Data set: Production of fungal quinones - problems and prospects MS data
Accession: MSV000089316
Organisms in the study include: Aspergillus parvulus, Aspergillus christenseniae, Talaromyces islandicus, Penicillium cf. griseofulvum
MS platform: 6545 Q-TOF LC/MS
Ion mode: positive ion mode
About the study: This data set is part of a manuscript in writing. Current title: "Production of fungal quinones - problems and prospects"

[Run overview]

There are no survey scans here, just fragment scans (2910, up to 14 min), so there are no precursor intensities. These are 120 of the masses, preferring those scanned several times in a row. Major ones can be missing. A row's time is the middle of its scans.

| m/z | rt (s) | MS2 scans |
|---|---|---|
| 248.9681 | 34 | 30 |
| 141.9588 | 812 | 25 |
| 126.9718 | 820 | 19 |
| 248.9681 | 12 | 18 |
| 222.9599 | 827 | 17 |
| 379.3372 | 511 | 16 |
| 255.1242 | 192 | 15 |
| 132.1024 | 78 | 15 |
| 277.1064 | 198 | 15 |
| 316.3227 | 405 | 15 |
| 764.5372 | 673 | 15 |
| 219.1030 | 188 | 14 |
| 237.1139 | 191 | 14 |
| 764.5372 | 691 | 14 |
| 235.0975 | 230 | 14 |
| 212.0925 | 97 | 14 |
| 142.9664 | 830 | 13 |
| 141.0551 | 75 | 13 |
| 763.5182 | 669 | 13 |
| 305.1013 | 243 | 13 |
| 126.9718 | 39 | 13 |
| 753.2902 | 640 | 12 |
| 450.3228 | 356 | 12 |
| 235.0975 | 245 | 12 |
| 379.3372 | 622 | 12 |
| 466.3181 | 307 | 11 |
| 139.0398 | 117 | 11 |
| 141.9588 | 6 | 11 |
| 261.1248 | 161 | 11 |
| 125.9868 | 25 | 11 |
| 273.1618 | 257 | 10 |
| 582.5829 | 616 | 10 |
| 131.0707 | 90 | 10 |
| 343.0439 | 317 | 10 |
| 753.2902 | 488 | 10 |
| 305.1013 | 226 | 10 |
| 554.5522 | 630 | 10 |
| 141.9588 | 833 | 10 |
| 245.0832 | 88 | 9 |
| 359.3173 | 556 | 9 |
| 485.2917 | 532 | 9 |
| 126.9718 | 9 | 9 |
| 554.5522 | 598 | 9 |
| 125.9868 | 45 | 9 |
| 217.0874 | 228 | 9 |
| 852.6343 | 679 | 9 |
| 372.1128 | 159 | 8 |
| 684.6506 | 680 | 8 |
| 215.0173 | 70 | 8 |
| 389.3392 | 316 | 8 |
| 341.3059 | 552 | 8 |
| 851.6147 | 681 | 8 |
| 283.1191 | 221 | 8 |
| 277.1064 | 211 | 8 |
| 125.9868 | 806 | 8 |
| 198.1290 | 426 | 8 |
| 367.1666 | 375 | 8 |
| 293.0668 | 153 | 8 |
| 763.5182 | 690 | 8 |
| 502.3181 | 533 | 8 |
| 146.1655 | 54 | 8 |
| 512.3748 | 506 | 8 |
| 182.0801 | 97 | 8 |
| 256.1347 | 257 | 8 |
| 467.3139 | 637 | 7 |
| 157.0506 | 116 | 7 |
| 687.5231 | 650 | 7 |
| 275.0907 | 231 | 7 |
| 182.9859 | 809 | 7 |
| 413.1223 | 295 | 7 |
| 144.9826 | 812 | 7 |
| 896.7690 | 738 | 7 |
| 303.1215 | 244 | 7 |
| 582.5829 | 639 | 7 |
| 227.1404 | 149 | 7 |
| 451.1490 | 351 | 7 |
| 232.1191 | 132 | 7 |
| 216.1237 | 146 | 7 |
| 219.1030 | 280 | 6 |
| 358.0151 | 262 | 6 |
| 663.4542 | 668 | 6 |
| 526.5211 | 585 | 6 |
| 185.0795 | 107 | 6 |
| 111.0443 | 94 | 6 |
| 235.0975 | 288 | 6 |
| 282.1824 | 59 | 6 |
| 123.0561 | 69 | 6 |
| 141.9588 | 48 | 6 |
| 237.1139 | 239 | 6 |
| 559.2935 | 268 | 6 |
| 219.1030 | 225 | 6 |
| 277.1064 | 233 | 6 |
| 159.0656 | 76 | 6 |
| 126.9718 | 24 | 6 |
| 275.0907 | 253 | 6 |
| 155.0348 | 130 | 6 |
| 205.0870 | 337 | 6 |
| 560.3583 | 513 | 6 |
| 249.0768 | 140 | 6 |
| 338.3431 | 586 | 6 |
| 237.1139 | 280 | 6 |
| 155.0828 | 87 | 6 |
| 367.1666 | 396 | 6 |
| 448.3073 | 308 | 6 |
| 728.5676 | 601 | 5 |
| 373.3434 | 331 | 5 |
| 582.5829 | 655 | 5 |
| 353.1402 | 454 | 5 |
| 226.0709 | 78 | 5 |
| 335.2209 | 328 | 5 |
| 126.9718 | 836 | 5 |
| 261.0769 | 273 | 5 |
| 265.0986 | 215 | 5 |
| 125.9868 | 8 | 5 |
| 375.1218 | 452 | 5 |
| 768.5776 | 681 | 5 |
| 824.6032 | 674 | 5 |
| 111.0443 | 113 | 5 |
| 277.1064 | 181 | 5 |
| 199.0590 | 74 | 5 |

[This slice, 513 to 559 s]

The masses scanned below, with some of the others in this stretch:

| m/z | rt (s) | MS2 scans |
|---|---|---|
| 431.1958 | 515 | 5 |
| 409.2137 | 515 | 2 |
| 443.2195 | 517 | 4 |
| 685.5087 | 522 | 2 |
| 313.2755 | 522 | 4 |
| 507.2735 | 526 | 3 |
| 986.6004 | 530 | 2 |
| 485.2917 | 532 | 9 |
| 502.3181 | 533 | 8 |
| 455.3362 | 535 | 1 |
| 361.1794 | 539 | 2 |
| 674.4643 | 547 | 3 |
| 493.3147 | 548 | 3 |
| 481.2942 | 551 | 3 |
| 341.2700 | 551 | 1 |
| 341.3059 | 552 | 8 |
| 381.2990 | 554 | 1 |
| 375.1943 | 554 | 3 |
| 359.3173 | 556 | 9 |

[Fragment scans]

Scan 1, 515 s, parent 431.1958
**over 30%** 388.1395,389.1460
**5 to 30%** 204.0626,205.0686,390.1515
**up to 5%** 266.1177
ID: Likely formula C24H28N2O4 ([M+Na]+, ion C24H28N2NaO4+). Another ion of the same compound would help confirm this.
Peaks:
  389.1460: C21H22N2NaO4+ (C3H6 lost)
  388.1395: C21H21N2NaO4+•
  204.0626: C9H11NNaO3+

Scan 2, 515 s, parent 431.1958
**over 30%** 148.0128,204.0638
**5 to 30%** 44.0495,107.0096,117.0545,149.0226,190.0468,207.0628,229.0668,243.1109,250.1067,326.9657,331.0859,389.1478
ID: Ion formula C24H28N2NaO4+; adduct and structure open. Another ion of the same compound would help confirm this.
Peaks:
  389.1478: C21H22N2NaO4+ (C3H6 lost)
  250.1067: C13H16NO4+
  207.0628: C9H12NaO4+
  204.0638: C11H10NO3+
  190.0468: C8H9NNaO3+
  149.0226: C8H5O3+
  148.0128: C6H5NaO3+•
  117.0545: C5H9O3+
  107.0096: C4H4NaO2+
  44.0495: C2H6N+

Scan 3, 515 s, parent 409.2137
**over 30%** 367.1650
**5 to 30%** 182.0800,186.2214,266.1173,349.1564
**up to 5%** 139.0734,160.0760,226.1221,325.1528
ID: Appears at about the same time as scan 1, and the two masses fit one molecule, C24H28N2O4, as [M+Na]+ there and [M+H]+ here. That would make the ion C24H29N2O4+.
Peaks:
  367.1650: C21H23N2O4+ (C3H6 lost)
  325.1528: C19H21N2O3+ (C5H8O lost)
  266.1173: C17H16NO2+
  182.0800: C9H12NO3+
  160.0760: C10H10NO+

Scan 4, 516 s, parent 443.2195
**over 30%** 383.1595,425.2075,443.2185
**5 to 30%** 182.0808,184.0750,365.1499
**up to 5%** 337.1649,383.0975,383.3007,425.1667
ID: Ion formula C24H31N2O6+; adduct and structure open.
Peaks:
  443.2185: C24H31N2O6+ precursor
  425.2075: C24H29N2O5+ (H2O lost)
  383.1595: C21H23N2O5+ (C3H8O lost)
  365.1499: C21H21N2O4+
  337.1649: C18H25O6+
  184.0750: C12H10NO+
  182.0808: C9H12NO3+

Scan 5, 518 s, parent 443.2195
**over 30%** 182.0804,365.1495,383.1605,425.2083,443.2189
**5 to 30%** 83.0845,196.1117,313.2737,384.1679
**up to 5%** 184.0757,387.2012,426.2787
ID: Ion formula C24H31N2O6+; adduct and structure open.
Peaks:
  443.2189: C24H31N2O6+ precursor
  383.1605: C21H23N2O5+ (C3H8O lost)
  365.1495: C21H21N2O4+
  196.1117: C14H14N+
  184.0757: C12H10NO+
  182.0804: C9H12NO3+
  83.0845: C6H11+

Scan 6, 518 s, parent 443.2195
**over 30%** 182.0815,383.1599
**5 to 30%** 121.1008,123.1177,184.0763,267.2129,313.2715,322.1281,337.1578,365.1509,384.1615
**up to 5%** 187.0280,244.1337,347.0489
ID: Ion formula C24H31N2O6+; adduct and structure open.
Peaks:
  383.1599: C21H23N2O5+ (C3H8O lost)
  322.1281: C16H20NO6+
  182.0815: C9H12NO3+
  121.1008: C9H13+

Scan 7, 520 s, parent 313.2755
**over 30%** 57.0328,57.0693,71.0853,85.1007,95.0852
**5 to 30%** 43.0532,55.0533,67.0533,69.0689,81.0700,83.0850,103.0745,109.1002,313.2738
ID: Ion formula C19H37O3+; adduct and structure open.
Peaks:
  313.2738: C19H37O3+ precursor
  109.1002: C8H13+
  103.0745: C5H11O2+
  95.0852: C7H11+
  85.1007: C6H13+
  83.0850: C6H11+
  81.0700: C6H9+
  71.0853: C5H11+
  69.0689: C5H9+
  67.0533: C5H7+
  57.0693: C4H9+
  57.0328: C3H5O+
  55.0533: C4H7+
  43.0532: C3H7+

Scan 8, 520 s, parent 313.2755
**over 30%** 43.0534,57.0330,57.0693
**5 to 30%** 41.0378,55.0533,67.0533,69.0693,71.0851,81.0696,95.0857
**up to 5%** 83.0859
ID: Ion formula C19H37O3+; adduct and structure open.
Peaks:
  95.0857: C7H11+
  81.0696: C6H9+
  71.0851: C5H11+
  69.0693: C5H9+
  67.0533: C5H7+
  57.0693: C4H9+
  57.0330: C3H5O+
  55.0533: C4H7+
  43.0534: C3H7+
  41.0378: C3H5+

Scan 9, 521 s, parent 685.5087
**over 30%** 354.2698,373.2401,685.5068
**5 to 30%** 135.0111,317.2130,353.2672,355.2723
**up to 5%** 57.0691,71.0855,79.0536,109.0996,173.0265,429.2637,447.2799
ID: Low-mass fragments fit 79.0536 C6H7+, 71.0855 C5H11+, 57.0691 C4H9+. No formula scored well. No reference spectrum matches.

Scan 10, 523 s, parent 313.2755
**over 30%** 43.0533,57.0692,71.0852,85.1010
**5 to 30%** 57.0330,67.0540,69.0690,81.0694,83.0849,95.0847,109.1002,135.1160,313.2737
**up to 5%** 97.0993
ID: Ion formula C19H37O3+; adduct and structure open.
Peaks:
  313.2737: C19H37O3+ precursor
  135.1160: C10H15+
  109.1002: C8H13+
  95.0847: C7H11+
  85.1010: C6H13+
  83.0849: C6H11+
  81.0694: C6H9+
  71.0852: C5H11+
  69.0690: C5H9+
  67.0540: C5H7+
  57.0692: C4H9+
  57.0330: C3H5O+
  43.0533: C3H7+

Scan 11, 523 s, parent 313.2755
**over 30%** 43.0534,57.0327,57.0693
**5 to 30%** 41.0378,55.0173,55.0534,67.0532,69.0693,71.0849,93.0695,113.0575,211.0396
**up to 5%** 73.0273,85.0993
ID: Ion formula C19H37O3+; adduct and structure open.
Peaks:
  93.0695: C7H9+
  73.0273: C3H5O2+
  71.0849: C5H11+
  69.0693: C5H9+
  67.0532: C5H7+
  57.0693: C4H9+
  57.0327: C3H5O+
  55.0534: C4H7+
  55.0173: C3H3O+
  43.0534: C3H7+
  41.0378: C3H5+

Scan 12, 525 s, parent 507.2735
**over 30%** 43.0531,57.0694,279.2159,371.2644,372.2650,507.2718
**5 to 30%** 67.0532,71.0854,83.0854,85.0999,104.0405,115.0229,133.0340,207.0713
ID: Low-mass fragments fit 83.0854 C6H11+, 71.0854 C5H11+, 67.0532 C5H7+, 57.0694 C4H9+. No formula scored well. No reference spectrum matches.

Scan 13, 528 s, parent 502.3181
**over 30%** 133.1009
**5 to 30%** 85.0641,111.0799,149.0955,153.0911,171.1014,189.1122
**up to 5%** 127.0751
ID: [M+NH4]+ of C29H40O6; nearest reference OCC(O)C1OC(c2ccc(CCC)cc2)OC2C(CCC)OC(c3ccc(CCC)cc3)OC12, or a close isomer.
Peaks:
  189.1122: C9H17O4+
  171.1014: C9H15O3+
  153.0911: C9H13O2+
  149.0955: C10H13O+
  133.1009: C10H13+
  85.0641: C5H9O+

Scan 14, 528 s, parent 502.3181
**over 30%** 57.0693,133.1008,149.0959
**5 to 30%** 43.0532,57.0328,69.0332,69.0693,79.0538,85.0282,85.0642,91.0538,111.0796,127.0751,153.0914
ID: Likely CCCc1ccc(C2OC(C(O)CO)C3OC(c4ccc(CCC)cc4)OC(CCC)C3O2)cc1 (C29H40O6, [M+NH4]+).
Structure candidates for C29H40O6 [M+NH4]+, most likely first:
  78% CCCc1ccc(C2OC(C(O)CO)C3OC(c4ccc(CCC)cc4)OC(CCC)C3O2)cc1
  22% none of these
Peaks:
  153.0914: C9H13O2+
  149.0959: C10H13O+
  133.1008: C10H13+
  127.0751: C7H11O2+
  111.0796: C7H11O+
  91.0538: C7H7+ benzyl/tropylium
  85.0642: C5H9O+
  85.0282: C4H5O2+
  79.0538: C6H7+
  69.0693: C5H9+
  69.0332: C4H5O+
  57.0693: C4H9+
  57.0328: C3H5O+
  43.0532: C3H7+

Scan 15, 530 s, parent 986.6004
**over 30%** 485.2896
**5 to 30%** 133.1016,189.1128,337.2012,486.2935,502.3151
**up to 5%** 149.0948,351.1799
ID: Comes out with scan 14, and the two masses fit one molecule, C29H40O6, as [M+NH4]+ there and [2M+NH4]+ here. Likely CCCc1ccc(C2OC(C(O)CO)C3OC(c4ccc(CCC)cc4)OC(CCC)C3O2)cc1 or a close isomer (C29H40O6, [2M+NH4]+). Another ion of the same compound would help confirm this.
Peaks:
  502.3151: C29H44NO6+
  485.2896: C29H41O6+
  351.1799: C19H27O6+
  337.2012: C19H29O5+
  133.1016: C10H13+

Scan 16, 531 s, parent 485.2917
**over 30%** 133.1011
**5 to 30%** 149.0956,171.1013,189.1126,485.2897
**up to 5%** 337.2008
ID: Appears at about the same time as scan 14, and the two masses fit one molecule, C29H40O6, as [M+NH4]+ there and [M+H]+ here. So this ion is probably C29H41O6+.
Peaks:
  485.2897: C29H41O6+ precursor
  337.2008: C19H29O5+
  189.1126: C9H17O4+
  171.1013: C9H15O3+
  149.0956: C10H13O+
  133.1011: C10H13+

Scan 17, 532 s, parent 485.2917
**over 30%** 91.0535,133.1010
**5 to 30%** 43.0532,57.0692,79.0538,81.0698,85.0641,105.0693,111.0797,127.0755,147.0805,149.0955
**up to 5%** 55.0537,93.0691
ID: Appears at about the same time as scan 14, and the two masses fit one molecule, C29H40O6, as [M+NH4]+ there and [M+H]+ here. Likely CCCc1ccc(C2OC(C(O)CO)C3OC(c4ccc(CCC)cc4)OC(CCC)C3O2)cc1 (C29H40O6, [M+H]+). Class: Benzene and substituted derivatives.
Structure candidates for C29H40O6 [M+H]+, most likely first:
  83% CCCc1ccc(C2OC(C(O)CO)C3OC(c4ccc(CCC)cc4)OC(CCC)C3O2)cc1
  17% none of these
Peaks:
  149.0955: C10H13O+
  147.0805: C10H11O+
  133.1010: C10H13+
  127.0755: C7H11O2+
  111.0797: C7H11O+
  105.0693: C8H9+
  93.0691: C7H9+
  91.0535: C7H7+ benzyl/tropylium
  85.0641: C5H9O+
  81.0698: C6H9+
  79.0538: C6H7+
  57.0692: C4H9+
  55.0537: C4H7+
  43.0532: C3H7+

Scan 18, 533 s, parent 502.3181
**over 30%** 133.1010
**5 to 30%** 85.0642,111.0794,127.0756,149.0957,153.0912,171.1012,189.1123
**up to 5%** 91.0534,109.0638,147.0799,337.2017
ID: Level 3: C29H40O6 | [M+NH4]+ | CCCc1ccc(C2OC(C(O)CO)C3OC(c4ccc(CCC)cc4)OC(CCC)C3O2)cc1 or isomer.
Peaks:
  189.1123: C9H17O4+
  171.1012: C9H15O3+
  153.0912: C9H13O2+
  149.0957: C10H13O+
  147.0799: C10H11O+
  133.1010: C10H13+
  109.0638: C7H9O+
  91.0534: C7H7+
  85.0642: C5H9O+

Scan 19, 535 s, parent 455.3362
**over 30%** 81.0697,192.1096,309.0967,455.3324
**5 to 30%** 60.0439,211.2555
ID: Low-mass fragments fit 81.0697 C6H9+, 60.0439 C2H6NO+. No formula scored well. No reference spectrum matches.

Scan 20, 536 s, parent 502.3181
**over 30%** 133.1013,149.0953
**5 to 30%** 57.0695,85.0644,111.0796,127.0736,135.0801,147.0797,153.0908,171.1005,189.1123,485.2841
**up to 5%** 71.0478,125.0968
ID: C29H40O6, [M+NH4]+: C1(CCC)OC(c2ccc(CCC)cc2)OC2C(C(O)CO)OC(c3ccc(CCC)cc3)OC12 or an isomer (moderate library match).
Peaks:
  189.1123: C9H17O4+
  171.1005: C9H15O3+
  153.0908: C9H13O2+
  149.0953: C10H13O+
  147.0797: C10H11O+
  133.1013: C10H13+
  85.0644: C5H9O+

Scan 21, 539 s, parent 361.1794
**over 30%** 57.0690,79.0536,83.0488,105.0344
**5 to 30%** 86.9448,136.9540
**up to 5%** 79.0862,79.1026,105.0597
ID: Best ion formula, uncertain: C22H26NaO3+. Another ion of the same compound would help confirm this.
Peaks:
  83.0488: C5H7O+
  79.0536: C6H7+
  57.0690: C4H9+

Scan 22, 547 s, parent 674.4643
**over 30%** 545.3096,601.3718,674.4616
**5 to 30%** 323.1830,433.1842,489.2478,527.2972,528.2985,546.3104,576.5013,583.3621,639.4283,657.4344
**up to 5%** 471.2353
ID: Tentatively CC(C)(C)c1cc(CCC(=O)OCC(CO)(CO)COC(=O)CCc2cc(C(C)(C)C)c(O)c(C(C)(C)C)c2)cc(C(C)(C)C)c1O (C39H60O8, [M+NH4]+).
Structure candidates for C39H60O8 [M+NH4]+, most likely first:
  68% CC(C)(C)c1cc(CCC(=O)OCC(CO)(CO)COC(=O)CCc2cc(C(C)(C)C)c(O)c(C(C)(C)C)c2)cc(C(C)(C)C)c1O
  32% none of these
Peaks:
  674.4616: C39H64NO8+ precursor
  657.4344: C39H61O8+ (NH3 lost)
  601.3718: C35H53O8+ (C4H11N lost)
  545.3096: C31H45O8+
  489.2478: C27H37O8+
  433.1842: C23H29O8+
  323.1830: C18H27O5+

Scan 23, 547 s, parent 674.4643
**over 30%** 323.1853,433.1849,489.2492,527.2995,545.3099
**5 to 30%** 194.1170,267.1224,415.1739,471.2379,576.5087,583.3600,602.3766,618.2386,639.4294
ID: Likely CC(C)(C)c1cc(CCC(=O)OCC(CO)(CO)COC(=O)CCc2cc(C(C)(C)C)c(O)c(C(C)(C)C)c2)cc(C(C)(C)C)c1O (C39H60O8, [M+NH4]+).
Structure candidates for C39H60O8 [M+NH4]+, most likely first:
  71% CC(C)(C)c1cc(CCC(=O)OCC(CO)(CO)COC(=O)CCc2cc(C(C)(C)C)c(O)c(C(C)(C)C)c2)cc(C(C)(C)C)c1O
  29% none of these
Peaks:
  545.3099: C31H45O8+
  489.2492: C27H37O8+
  433.1849: C23H29O8+
  323.1853: C18H27O5+
  267.1224: C14H19O5+
  194.1170: C11H16NO2+

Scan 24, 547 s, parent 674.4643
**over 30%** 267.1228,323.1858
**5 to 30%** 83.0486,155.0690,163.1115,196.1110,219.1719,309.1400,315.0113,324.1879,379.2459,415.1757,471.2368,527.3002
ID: Likely CC(C)(C)c1cc(CCC(=O)OCC(CO)(CO)COC(=O)CCc2cc(C(C)(C)C)c(O)c(C(C)(C)C)c2)cc(C(C)(C)C)c1O (C39H60O8, [M+NH4]+).
Structure candidates for C39H60O8 [M+NH4]+, most likely first:
  74% CC(C)(C)c1cc(CCC(=O)OCC(CO)(CO)COC(=O)CCc2cc(C(C)(C)C)c(O)c(C(C)(C)C)c2)cc(C(C)(C)C)c1O
  26% none of these
Peaks:
  379.2459: C22H35O5+
  323.1858: C18H27O5+
  267.1228: C14H19O5+
  196.1110: C14H14N+
  163.1115: C11H15O+
  155.0690: C8H11O3+
  83.0486: C5H7O+

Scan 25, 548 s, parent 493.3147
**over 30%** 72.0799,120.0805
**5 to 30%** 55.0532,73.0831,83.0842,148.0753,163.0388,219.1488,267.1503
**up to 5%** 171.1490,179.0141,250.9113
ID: Low-mass fragments fit 120.0805 C8H10N+, 72.0799 C4H10N+, 55.0532 C4H7+. Possible markers: 120.0805 (phenylalanine immonium). No formula scored well. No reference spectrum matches.

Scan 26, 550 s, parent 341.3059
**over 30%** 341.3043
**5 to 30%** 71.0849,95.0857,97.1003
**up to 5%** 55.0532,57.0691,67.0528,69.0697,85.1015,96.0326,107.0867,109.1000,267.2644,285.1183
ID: Ion formula C21H41O3+; adduct and structure open.
Peaks:
  341.3043: C21H41O3+ precursor
  109.1000: C8H13+
  97.1003: C7H13+
  95.0857: C7H11+
  85.1015: C6H13+
  71.0849: C5H11+
  69.0697: C5H9+
  57.0691: C4H9+
  55.0532: C4H7+

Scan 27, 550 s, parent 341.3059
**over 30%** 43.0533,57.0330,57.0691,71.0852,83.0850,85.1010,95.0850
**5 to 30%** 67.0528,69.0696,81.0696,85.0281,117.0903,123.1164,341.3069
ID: Ion formula C21H41O3+; adduct and structure open.
Peaks:
  341.3069: C21H41O3+ precursor
  123.1164: C9H15+
  117.0903: C6H13O2+
  95.0850: C7H11+
  85.1010: C6H13+
  85.0281: C4H5O2+
  83.0850: C6H11+
  81.0696: C6H9+
  71.0852: C5H11+
  69.0696: C5H9+
  57.0691: C4H9+
  57.0330: C3H5O+
  43.0533: C3H7+

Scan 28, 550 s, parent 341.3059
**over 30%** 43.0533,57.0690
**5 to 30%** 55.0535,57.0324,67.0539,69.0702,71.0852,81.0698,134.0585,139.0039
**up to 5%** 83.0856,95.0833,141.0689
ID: Likely formula C21H40O3 ([M+H]+, ion C21H41O3+).
Structure candidates for C21H40O3 [M+H]+, most likely first:
  33% Glycidyl stearate, CCCCCCCCCCCCCCCCCC(=O)OCC1CO1
  4% oxiran-2-ylmethyl 16-methylheptadecanoate, CC(C)CCCCCCCCCCCCCCC(=O)OCC1CO1
  4% oxiran-2-ylmethyl 2-octyldecanoate, CCCCCCCCC(CCCCCCCC)C(=O)OCC1CO1
  59% none of these
Peaks:
  81.0698: C6H9+
  71.0852: C5H11+
  69.0702: C5H9+
  67.0539: C5H7+
  57.0690: C4H9+
  57.0324: C3H5O+
  55.0535: C4H7+
  43.0533: C3H7+

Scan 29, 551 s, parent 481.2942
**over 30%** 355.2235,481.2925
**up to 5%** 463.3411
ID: Likely formula C28H42O5 ([M+Na]+, ion C28H42NaO5+). A better scan would help confirm this.
Structure candidates for C28H42O5 [M+Na]+, most likely first:
  29% Chaxine B, CC(C)C(C)C=CC(C)C1CCC2C(=CC(=O)OC3(C)CCC(O)CC3=O)C(=O)CCC21C
  71% none of these
Peaks:
  481.2925: C28H42NaO5+ precursor
  355.2235: C21H32NaO3+

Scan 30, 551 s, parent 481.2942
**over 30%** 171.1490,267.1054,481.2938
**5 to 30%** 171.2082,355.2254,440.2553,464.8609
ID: Best ion formula, uncertain: C28H42NaO5+. A better scan would help confirm this. Some main peaks are unassigned, so the spectrum may be mixed.

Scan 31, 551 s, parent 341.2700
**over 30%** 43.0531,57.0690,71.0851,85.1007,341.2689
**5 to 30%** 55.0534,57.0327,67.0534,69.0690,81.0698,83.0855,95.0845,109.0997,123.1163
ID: Ion formula C20H37O4+; adduct and structure open.
Peaks:
  341.2689: C20H37O4+ precursor
  123.1163: C9H15+
  95.0845: C7H11+
  85.1007: C6H13+
  83.0855: C6H11+
  81.0698: C6H9+
  71.0851: C5H11+
  69.0690: C5H9+
  67.0534: C5H7+
  57.0690: C4H9+
  57.0327: C3H5O+
  55.0534: C4H7+
  43.0531: C3H7+

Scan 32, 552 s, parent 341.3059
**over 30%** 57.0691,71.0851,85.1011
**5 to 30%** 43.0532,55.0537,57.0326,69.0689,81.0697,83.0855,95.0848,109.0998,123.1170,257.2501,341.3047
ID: Likely the lipid MG 18:0 (C21H42O4, [M+H-H2O]+).
Peaks:
  341.3047: C21H41O3+ precursor
  123.1170: C9H15+
  95.0848: C7H11+
  85.1011: C6H13+
  83.0855: C6H11+
  81.0697: C6H9+
  71.0851: C5H11+
  69.0689: C5H9+
  57.0691: C4H9+
  57.0326: C3H5O+
  55.0537: C4H7+
  43.0532: C3H7+

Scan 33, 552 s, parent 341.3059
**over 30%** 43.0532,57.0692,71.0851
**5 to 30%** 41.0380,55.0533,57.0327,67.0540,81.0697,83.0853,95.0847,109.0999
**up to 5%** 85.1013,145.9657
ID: Likely formula C21H40O3 ([M+H]+, ion C21H41O3+).
Structure candidates for C21H40O3 [M+H]+, most likely first:
  33% Glycidyl stearate, CCCCCCCCCCCCCCCCCC(=O)OCC1CO1
  4% oxiran-2-ylmethyl 16-methylheptadecanoate, CC(C)CCCCCCCCCCCCCCC(=O)OCC1CO1
  4% oxiran-2-ylmethyl 2-octyldecanoate, CCCCCCCCC(CCCCCCCC)C(=O)OCC1CO1
  59% none of these
Peaks:
  109.0999: C8H13+
  95.0847: C7H11+
  83.0853: C6H11+
  81.0697: C6H9+
  71.0851: C5H11+
  67.0540: C5H7+
  57.0692: C4H9+
  57.0327: C3H5O+
  55.0533: C4H7+
  43.0532: C3H7+
  41.0380: C3H5+

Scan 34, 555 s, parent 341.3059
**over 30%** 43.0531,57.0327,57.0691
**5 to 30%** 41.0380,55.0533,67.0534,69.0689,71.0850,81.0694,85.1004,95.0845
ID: Likely formula C21H40O3 ([M+H]+, ion C21H41O3+).
Structure candidates for C21H40O3 [M+H]+, most likely first:
  33% Glycidyl stearate, CCCCCCCCCCCCCCCCCC(=O)OCC1CO1
  4% oxiran-2-ylmethyl 16-methylheptadecanoate, CC(C)CCCCCCCCCCCCCCC(=O)OCC1CO1
  4% oxiran-2-ylmethyl 2-octyldecanoate, CCCCCCCCC(CCCCCCCC)C(=O)OCC1CO1
  59% none of these
Peaks:
  95.0845: C7H11+
  85.1004: C6H13+
  81.0694: C6H9+
  71.0850: C5H11+
  69.0689: C5H9+
  67.0534: C5H7+
  57.0691: C4H9+
  57.0327: C3H5O+
  55.0533: C4H7+
  43.0531: C3H7+
  41.0380: C3H5+

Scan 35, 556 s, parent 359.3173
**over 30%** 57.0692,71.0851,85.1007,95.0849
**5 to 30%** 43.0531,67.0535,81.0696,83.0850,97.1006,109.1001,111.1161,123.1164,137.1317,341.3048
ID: Elutes with scan 32, and together they fit one molecule, C21H42O4, as [M+H-H2O]+ there and [M+H]+ here. Lipid MG 18:0 (C21H42O4, [M+H]+), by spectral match.
Peaks:
  341.3048: C21H41O3+ (H2O lost)
  137.1317: C10H17+
  123.1164: C9H15+
  111.1161: C8H15+
  109.1001: C8H13+
  97.1006: C7H13+
  95.0849: C7H11+
  85.1007: C6H13+
  83.0850: C6H11+
  81.0696: C6H9+
  71.0851: C5H11+
  67.0535: C5H7+
  57.0692: C4H9+

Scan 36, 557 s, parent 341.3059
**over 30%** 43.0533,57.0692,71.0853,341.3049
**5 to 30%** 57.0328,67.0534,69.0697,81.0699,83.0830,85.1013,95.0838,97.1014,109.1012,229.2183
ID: Ion formula C21H41O3+; adduct and structure open.
Peaks:
  341.3049: C21H41O3+ precursor
  109.1012: C8H13+
  97.1014: C7H13+
  85.1013: C6H13+
  81.0699: C6H9+
  71.0853: C5H11+
  69.0697: C5H9+
  67.0534: C5H7+
  57.0692: C4H9+
  57.0328: C3H5O+
  43.0533: C3H7+

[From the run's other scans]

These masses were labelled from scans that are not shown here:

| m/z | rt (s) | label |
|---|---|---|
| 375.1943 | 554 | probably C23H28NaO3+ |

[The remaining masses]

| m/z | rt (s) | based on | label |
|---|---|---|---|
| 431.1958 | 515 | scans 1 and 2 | probably C24H28N2O4 [M+Na]+ |
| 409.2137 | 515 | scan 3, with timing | probably [M+H]+ of the molecule that gives 431.1958 (C24H28N2O4) |
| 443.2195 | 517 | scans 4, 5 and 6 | C24H31N2O6+ |
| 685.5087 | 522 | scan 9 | unknown |
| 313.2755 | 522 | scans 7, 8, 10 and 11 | C19H37O3+ |
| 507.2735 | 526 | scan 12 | unknown |
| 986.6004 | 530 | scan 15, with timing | probably [2M+NH4]+ of the molecule that gives 485.2917 (C29H40O6) |
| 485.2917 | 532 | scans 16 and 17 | likely CCCc1ccc(C2OC(C(O)CO)C3OC(c4ccc(CCC)cc4)OC(CCC)C3O2)cc1, C29H40O6 [M+H]+ |
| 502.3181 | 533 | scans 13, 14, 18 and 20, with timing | probably [M+NH4]+ of the molecule that gives 485.2917 (C29H40O6) |
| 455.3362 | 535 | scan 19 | unknown |
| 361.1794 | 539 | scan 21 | tentatively C22H26NaO3+ |
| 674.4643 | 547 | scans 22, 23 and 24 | likely CC(C)(C)c1cc(CCC(=O)OCC(CO)(CO)COC(=O)CCc2cc(C(C)(C)C)c(O)c(C(C)(C)C)c2)cc(C(C)(C)C)c1O, C39H60O8 [M+NH4]+, usually a lab contaminant |
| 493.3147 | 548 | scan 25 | unknown |
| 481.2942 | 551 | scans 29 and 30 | probably C28H42O5 [M+Na]+ |
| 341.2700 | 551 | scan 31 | C20H37O4+ |
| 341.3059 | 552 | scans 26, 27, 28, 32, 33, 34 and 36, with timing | probably [M+H-H2O]+ of the molecule that gives 359.3173 (putatively MG 18:0) |
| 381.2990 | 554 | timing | probably [M+Na]+ of the molecule that gives 359.3173 (putatively MG 18:0) |
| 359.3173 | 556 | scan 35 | putatively MG 18:0, C21H42O4 [M+H]+ |

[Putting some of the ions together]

- At 515 s, 2 masses probably come from one molecule, C24H28N2O4: 431.1958 [M+Na]+ and 409.2137 [M+H]+.
- At 532 s, 3 masses probably come from one molecule, likely CCCc1ccc(C2OC(C(O)CO)C3OC(c4ccc(CCC)cc4)OC(CCC)C3O2)cc1 (C29H40O6): 485.2917 [M+H]+, 502.3181 [M+NH4]+ and 986.6004 [2M+NH4]+.
- At 556 s, 3 masses probably come from one molecule, putatively MG 18:0 (C21H42O4): 359.3173 [M+H]+, 381.2990 [M+Na]+ and 341.3059 [M+H-H2O]+.